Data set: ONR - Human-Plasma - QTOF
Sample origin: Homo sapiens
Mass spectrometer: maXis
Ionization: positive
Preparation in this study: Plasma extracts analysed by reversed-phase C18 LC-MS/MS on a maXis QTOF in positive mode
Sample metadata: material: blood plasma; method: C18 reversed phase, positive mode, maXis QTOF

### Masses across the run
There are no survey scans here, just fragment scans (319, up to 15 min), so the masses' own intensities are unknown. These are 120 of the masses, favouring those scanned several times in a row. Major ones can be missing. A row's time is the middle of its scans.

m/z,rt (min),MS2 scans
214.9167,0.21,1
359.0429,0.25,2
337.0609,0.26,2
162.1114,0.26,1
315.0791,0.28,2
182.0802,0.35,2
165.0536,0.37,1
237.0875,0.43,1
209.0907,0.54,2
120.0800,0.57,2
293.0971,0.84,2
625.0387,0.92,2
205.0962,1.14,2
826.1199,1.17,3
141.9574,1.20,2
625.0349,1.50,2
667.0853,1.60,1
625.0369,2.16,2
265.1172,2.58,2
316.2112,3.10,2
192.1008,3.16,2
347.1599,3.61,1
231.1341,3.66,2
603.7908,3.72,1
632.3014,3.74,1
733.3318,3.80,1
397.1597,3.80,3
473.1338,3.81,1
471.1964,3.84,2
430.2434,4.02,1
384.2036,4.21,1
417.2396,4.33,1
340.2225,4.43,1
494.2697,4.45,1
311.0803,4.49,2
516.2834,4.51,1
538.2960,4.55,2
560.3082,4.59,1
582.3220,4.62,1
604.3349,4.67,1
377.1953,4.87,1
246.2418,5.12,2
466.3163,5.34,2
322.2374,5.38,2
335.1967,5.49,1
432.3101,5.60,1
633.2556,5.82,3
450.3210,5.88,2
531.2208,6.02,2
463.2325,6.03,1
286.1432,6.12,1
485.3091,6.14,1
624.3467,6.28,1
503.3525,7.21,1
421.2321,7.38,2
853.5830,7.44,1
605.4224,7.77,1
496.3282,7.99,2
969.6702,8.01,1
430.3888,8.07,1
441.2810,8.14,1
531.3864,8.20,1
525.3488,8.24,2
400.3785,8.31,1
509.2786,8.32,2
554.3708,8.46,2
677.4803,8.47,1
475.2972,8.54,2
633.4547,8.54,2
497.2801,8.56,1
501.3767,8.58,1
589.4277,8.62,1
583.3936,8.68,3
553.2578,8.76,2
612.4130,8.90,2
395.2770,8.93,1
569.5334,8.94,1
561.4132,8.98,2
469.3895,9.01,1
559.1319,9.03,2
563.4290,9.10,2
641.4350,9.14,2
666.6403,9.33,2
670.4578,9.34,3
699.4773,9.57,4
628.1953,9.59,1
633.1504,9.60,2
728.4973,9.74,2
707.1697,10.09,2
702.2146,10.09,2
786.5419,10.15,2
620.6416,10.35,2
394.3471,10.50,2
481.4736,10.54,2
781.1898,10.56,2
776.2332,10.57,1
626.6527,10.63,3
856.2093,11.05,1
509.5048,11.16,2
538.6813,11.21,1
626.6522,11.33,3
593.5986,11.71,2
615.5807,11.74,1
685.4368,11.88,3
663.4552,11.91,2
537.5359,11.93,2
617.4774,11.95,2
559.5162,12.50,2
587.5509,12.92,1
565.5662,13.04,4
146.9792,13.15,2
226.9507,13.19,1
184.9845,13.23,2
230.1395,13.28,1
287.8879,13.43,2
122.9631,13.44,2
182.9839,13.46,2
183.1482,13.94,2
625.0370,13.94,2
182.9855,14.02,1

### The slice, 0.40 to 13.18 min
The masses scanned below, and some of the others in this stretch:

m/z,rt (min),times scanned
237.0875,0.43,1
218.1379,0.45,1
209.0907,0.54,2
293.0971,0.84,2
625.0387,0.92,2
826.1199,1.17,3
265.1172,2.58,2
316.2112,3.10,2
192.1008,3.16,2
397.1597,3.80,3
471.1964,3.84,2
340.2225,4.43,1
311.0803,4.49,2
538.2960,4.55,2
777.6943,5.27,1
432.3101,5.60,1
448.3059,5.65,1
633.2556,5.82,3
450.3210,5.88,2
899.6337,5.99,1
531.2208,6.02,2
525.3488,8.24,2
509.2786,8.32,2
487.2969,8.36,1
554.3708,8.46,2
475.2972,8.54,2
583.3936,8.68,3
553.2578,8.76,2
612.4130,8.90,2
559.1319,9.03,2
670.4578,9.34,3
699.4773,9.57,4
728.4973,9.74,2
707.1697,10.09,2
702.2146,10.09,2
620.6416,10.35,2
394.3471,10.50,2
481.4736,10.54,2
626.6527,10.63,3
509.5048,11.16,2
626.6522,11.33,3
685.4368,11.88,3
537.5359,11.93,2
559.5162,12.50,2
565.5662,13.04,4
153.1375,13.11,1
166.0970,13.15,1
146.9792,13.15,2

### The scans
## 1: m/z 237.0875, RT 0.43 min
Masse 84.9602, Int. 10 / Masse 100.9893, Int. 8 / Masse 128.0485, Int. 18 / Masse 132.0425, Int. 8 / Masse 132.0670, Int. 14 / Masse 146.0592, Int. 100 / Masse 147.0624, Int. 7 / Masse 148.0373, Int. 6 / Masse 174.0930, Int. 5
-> Likely formula C11H12N2O4 ([M+H]+, ion C11H13N2O4+). Estimated probability 0.92.
Structure candidates for C11H12N2O4 [M+H]+, most likely first:
  3-(3-hydroxy-2-oxo-2,3-dihydro-1H-indol-3-yl)-alanine, NC(CC1(O)C(=O)Nc2ccccc21)C(=O)O 31%
  O=C(O)C1CC2c3ccccc3N(O)C2(O)N1 11%
  2-amino-3-(3,4-dihydroxyindol-3-yl)propanoic acid, NC(CC1(O)C=Nc2cccc(O)c21)C(=O)O 4%
  not listed 54%
Peak assignments:
  128.0485 C9H6N+
  132.0425 C8H6NO+
  132.0670 C8H8N2+•
  146.0592 C9H8NO+ (loss of C2H5NO3)

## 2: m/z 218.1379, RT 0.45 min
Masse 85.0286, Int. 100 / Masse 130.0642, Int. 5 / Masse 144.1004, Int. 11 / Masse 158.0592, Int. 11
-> Ion formula C10H20NO4+; adduct and structure open. Estimated probability 1.00.
Peak assignments:
  85.0286 C4H5O2+
  130.0642 C9H8N+
  144.1004 C7H14NO2+ (loss of C3H6O2)

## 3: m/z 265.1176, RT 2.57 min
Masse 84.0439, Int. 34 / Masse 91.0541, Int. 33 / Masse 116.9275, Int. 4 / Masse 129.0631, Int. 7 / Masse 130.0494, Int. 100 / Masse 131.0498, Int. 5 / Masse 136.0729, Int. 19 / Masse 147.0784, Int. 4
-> Phenylacetylglutamine, C13H16N2O4, [M+H]+, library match (level 2). SMILES N=C(O)CCC(N=C(O)Cc1ccccc1)C(=O)O. Class: Organic acids and derivatives / Carboxylic acids and derivatives.
Peak assignments:
  84.0439 C4H6NO+
  91.0541 C7H7+ benzyl/tropylium
  130.0494 C5H8NO3+

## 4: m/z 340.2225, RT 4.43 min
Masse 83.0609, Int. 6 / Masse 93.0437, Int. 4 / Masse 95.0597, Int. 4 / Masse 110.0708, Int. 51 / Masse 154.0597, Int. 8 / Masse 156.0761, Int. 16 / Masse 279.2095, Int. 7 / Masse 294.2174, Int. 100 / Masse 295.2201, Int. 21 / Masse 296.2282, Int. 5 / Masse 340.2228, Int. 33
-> Likely formula C17H29N3O4 ([M+H]+, ion C17H30N3O4+). Estimated probability 0.72. Likely class: Carboxylic acids and derivatives.
Structure candidates for C17H29N3O4 [M+H]+, most likely first:
  CCCCCCCCC(O)CC(=O)NC(Cc1cnc[nH]1)C(=O)O (in silico) 7%
  CCCCCCCCCC(O)C(=O)NC(Cc1cnc[nH]1)C(=O)O (in silico) 6%
  not listed 87%
Peak assignments:
  93.0437 C5H5N2+
  95.0597 C5H7N2+
  110.0708 C5H8N3+
  154.0597 C6H8N3O2+
  156.0761 C6H10N3O2+
  294.2174 C16H28N3O2+ (loss of CH2O2)
  340.2228 precursor

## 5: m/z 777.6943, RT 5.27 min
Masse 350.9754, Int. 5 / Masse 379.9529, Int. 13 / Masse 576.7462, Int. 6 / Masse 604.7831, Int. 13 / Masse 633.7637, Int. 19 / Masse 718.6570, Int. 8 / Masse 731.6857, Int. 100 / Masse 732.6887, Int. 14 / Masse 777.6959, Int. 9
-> Ion formula C47H94NaO6+; adduct and structure open. Estimated probability 0.92. Likely class: Carboxylic acids and derivatives.
Peak assignments:
  731.6857 C46H92NaO4+ (loss of CH2O2)
  777.6959 precursor

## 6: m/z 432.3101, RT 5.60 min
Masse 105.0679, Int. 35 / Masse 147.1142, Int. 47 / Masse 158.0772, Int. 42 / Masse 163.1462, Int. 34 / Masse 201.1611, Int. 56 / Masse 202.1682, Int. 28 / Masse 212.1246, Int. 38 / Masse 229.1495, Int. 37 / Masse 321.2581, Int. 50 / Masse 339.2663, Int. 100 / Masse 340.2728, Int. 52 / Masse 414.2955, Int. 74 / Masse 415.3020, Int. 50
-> Tentative composition C26H42NO4+. Another ion of the same compound would help confirm this.

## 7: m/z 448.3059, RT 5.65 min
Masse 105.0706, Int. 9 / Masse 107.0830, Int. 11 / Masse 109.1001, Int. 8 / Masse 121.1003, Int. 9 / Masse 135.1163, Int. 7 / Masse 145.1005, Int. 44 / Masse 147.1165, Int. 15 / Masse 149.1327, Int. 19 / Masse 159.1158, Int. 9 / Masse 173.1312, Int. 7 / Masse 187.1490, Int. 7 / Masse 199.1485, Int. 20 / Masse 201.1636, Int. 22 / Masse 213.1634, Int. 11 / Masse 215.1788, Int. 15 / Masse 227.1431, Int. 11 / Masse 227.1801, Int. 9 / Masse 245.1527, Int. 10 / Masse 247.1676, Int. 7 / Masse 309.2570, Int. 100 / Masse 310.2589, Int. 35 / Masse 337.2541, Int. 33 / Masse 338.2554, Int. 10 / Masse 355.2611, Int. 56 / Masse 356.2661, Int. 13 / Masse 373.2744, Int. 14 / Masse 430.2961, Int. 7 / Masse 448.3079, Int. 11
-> Ion formula C26H42NO5+; adduct and structure open. Estimated probability 1.00. Likely class: Steroids and steroid derivatives.
Peak assignments:
  109.1001 C8H13+
  121.1003 C9H13+
  135.1163 C10H15+
  145.1005 C11H13+
  147.1165 C11H15+
  159.1158 C12H15+
  173.1312 C13H17+
  201.1636 C15H21+
  213.1634 C16H21+
  215.1788 C16H23+
  227.1431 C16H19O+
  245.1527 C16H21O2+
  247.1676 C16H23O2+
  309.2570 C23H33+
  355.2611 C24H35O2+ (loss of C2H7NO3)
  448.3079 precursor

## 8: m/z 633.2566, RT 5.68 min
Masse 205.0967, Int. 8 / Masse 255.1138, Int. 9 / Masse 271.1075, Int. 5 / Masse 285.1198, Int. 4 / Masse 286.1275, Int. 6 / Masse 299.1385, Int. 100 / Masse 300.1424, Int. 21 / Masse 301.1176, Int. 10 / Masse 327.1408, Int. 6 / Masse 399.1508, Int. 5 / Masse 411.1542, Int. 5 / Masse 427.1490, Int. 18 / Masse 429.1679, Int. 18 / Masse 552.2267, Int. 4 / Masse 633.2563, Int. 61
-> Tentative composition C33H37N4O9+. Estimated probability 0.66.
Peak assignments:
  205.0967 C11H13N2O2+
  255.1138 C20H15+
  271.1075 C15H15N2O3+
  285.1198 C16H17N2O3+
  286.1275 C13H20NO6+
  299.1385 C17H19N2O3+
  301.1176 C16H17N2O4+
  327.1408 C16H23O7+
  429.1679 C27H25O5+
  633.2563 precursor

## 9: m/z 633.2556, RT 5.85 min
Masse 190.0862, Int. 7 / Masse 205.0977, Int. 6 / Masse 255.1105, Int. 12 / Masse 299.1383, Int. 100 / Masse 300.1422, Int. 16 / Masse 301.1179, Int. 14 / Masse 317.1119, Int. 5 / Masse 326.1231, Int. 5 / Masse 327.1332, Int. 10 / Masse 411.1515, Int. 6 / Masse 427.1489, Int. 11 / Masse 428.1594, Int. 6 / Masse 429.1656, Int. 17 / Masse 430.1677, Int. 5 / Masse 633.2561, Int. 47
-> Tentative composition C33H37N4O9+. Estimated probability 0.66.
Peak assignments:
  190.0862 C11H12NO2+
  255.1105 C15H15N2O2+
  299.1383 C17H19N2O3+
  301.1179 C16H17N2O4+
  317.1119 C16H17N2O5+
  326.1231 C15H20NO7+
  327.1332 C18H19N2O4+
  411.1515 C22H23N2O6+
  633.2561 precursor

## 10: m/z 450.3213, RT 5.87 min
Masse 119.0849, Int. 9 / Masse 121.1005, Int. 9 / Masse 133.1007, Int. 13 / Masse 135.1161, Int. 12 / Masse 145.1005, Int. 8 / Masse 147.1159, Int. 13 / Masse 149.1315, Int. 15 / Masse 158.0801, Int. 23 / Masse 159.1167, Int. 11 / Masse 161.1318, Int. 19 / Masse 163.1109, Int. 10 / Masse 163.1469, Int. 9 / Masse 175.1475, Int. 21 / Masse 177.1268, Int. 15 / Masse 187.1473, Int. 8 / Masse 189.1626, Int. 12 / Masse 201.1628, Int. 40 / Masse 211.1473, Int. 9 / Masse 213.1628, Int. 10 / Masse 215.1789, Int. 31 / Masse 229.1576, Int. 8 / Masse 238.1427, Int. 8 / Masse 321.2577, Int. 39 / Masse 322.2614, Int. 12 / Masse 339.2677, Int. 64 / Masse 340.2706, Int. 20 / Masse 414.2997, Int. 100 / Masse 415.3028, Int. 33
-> [M+H]+ of C26H43NO5, probably Glycoursodeoxycholic acid, CC(CCC(=O)NCC(=O)O)C1CCC2C3C(O)CC4CC(O)CCC4(C)C3CCC12C. Estimated probability 0.84. Likely class: Steroids and steroid derivatives.
Structure candidates for C26H43NO5 [M+H]+, most likely first:
  Glycoursodeoxycholic acid, CC(CCC(=O)NCC(=O)O)C1CCC2C3C(O)CC4CC(O)CCC4(C)C3CCC12C 84%
  glycodeoxycholic acid, CC(CCC(=O)NCC(=O)O)C1CCC2C3CCC4CC(O)CCC4(C)C3CC(O)C12C 3%
  not listed 13%
Peak assignments:
  119.0849 C9H11+
  121.1005 C9H13+
  133.1007 C10H13+
  135.1161 C10H15+
  145.1005 C11H13+
  147.1159 C11H15+
  149.1315 C11H17+
  158.0801 C7H12NO3+
  159.1167 C12H15+
  161.1318 C12H17+
  163.1109 C11H15O+
  163.1469 C12H19+
  175.1475 C13H19+
  177.1268 C12H17O+
  187.1473 C14H19+
  189.1626 C14H21+
  201.1628 C15H21+
  211.1473 C16H19+
  213.1628 C16H21+
  215.1789 C16H23+
  229.1576 C16H21O+
  238.1427 C13H20NO3+
  321.2577 C24H33+
  339.2677 C24H35O+
  414.2997 C26H40NO3+ (loss of 2 H2O)

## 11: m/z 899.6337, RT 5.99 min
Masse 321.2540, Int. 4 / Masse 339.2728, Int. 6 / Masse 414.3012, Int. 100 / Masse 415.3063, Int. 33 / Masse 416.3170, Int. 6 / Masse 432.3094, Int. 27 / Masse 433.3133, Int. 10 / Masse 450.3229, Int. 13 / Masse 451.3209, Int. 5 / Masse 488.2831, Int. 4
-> Ion formula C52H87N2O10+; adduct and structure open. Estimated probability 1.00. Likely class: Steroids and steroid derivatives.
Peak assignments:
  321.2540 C24H33+
  414.3012 C29H38N2+•
  432.3094 C26H42NO4+
  488.2831 C24H42NO9+

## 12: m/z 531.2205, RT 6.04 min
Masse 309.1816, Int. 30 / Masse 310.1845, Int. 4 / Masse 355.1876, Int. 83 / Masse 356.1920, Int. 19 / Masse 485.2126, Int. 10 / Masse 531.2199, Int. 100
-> Likely formula C26H36O10 ([M+Na]+, ion C26H36NaO10+). Estimated probability 0.90.
Peak assignments:
  485.2126 C25H34NaO8+ (loss of CH2O2)
  531.2199 precursor

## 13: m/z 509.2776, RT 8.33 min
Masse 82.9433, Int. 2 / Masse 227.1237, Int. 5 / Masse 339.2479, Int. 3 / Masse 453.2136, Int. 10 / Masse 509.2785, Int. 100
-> Tentative composition C29H43NaO4P+. Another ion of the same compound would help confirm this.

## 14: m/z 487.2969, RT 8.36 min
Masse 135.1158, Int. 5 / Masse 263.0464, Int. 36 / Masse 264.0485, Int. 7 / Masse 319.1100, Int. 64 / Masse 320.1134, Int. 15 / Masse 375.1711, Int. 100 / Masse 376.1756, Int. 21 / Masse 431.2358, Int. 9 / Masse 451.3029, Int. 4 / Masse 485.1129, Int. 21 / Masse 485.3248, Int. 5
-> Tentatively CC(C)(C)c1cc2c(c(C(C)(C)C)c1)OP(=O)(O)Oc1c(cc(C(C)(C)C)cc1C(C)(C)C)C2 (C29H43O4P, [M+H]+).

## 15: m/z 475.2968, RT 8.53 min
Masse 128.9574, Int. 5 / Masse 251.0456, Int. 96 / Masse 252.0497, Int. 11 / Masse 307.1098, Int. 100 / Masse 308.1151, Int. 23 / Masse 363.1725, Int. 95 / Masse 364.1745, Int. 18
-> Tentative composition C28H44O4P+. The call may need more than this one scan.

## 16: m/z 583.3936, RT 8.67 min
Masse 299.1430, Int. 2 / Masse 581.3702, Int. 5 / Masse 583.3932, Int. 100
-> Tentative composition C34H56NaO6+. This scan alone may not settle the call.

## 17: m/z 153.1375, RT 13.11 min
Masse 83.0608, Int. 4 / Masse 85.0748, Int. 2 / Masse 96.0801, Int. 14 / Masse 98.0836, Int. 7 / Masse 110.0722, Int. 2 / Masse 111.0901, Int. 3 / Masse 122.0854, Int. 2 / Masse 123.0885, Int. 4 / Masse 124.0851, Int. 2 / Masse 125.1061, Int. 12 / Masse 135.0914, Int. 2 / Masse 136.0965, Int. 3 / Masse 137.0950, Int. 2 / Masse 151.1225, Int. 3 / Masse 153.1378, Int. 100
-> Ion formula C9H17N2+; adduct and structure open. Estimated probability 1.00. Likely class: Azepanes.
Peak assignments:
  83.0608 C4H7N2+ (loss of C5H10)
  85.0748 C4H9N2+ (loss of C5H8)
  96.0801 C6H10N+ (loss of C3H7N)
  111.0901 C6H11N2+ (loss of C3H6)
  125.1061 C7H13N2+ (loss of C2H4)
  153.1378 precursor

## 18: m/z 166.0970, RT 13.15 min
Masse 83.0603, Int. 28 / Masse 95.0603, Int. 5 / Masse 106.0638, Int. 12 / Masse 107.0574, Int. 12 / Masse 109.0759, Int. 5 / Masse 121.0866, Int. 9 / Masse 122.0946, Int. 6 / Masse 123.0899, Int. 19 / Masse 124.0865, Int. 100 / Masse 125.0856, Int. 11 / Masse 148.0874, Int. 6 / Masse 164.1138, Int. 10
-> Likely formula C8H11N3O ([M+H]+, ion C8H12N3O+). Estimated probability 0.95.
Peak assignments:
  83.0603 C4H7N2+ (loss of C4H5NO)
  95.0603 C5H7N2+ (loss of C3H5NO)
  106.0638 C7H8N+ (loss of CH4N2O)
  109.0759 C6H9N2+ (loss of C2H3NO)
  123.0899 C7H11N2+ (loss of HNCO)
  124.0865 C6H10N3+ (loss of C2H2O)

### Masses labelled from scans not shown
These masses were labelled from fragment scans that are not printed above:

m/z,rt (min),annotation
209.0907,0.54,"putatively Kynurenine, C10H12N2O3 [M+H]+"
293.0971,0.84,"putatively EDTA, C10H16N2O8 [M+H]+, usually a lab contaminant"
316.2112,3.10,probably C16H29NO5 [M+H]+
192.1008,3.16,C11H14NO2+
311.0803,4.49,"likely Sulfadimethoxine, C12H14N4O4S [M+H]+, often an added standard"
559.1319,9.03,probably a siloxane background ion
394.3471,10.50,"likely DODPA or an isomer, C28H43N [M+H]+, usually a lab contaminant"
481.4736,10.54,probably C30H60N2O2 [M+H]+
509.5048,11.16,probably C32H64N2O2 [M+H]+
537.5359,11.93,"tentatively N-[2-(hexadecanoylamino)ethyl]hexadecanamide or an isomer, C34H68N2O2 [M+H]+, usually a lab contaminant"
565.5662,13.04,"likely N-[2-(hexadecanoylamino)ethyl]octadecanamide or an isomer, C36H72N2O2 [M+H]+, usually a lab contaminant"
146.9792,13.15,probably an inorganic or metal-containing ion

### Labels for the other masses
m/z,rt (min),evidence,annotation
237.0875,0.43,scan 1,probably C11H12N2O4 [M+H]+
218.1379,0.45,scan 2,C10H20NO4+
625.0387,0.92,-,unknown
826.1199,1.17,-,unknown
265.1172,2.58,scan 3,"putatively Phenylacetylglutamine, C13H16N2O4 [M+H]+"
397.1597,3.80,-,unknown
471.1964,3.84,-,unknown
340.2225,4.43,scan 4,probably C17H29N3O4 [M+H]+
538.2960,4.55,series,"probably an ethoxylated polymer, one of a series 44.026 Da apart in neutral mass"
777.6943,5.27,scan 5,C47H94NaO6+
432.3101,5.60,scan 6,tentatively C26H42NO4+
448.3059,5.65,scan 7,C26H42NO5+
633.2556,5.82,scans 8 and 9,tentatively C33H37N4O9+
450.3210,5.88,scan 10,"likely Glycoursodeoxycholic acid, C26H43NO5 [M+H]+"
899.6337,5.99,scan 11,C52H87N2O10+
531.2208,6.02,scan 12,probably C26H36O10 [M+Na]+
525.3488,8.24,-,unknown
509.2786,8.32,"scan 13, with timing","probably [M+Na]+ of the molecule that gives 487.2969 (C29H43O4P), usually a lab contaminant"
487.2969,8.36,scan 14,"tentatively CC(C)(C)c1cc2c(c(C(C)(C)C)c1)OP(=O)(O)Oc1c(cc(C(C)(C)C)cc1C(C)(C)C)C2, C29H43O4P [M+H]+, usually a lab contaminant"
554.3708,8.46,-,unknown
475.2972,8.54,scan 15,tentatively C28H44O4P+
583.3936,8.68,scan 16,tentatively C34H56NaO6+
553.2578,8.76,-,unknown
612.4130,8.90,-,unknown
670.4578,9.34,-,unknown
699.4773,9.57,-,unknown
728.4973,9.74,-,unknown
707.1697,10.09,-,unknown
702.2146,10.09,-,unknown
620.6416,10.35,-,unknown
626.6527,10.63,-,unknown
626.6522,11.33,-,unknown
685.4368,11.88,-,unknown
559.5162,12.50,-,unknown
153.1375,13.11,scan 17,C9H17N2+
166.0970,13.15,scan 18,probably C8H11N3O [M+H]+

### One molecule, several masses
- At 8.36 min, 2 masses probably come from one molecule, tentatively CC(C)(C)c1cc2c(c(C(C)(C)C)c1)OP(=O)(O)Oc1c(cc(C(C)(C)C)cc1C(C)(C)C)C2 (C29H43O4P), usually a lab contaminant: 487.2969 [M+H]+ and 509.2786 [M+Na]+.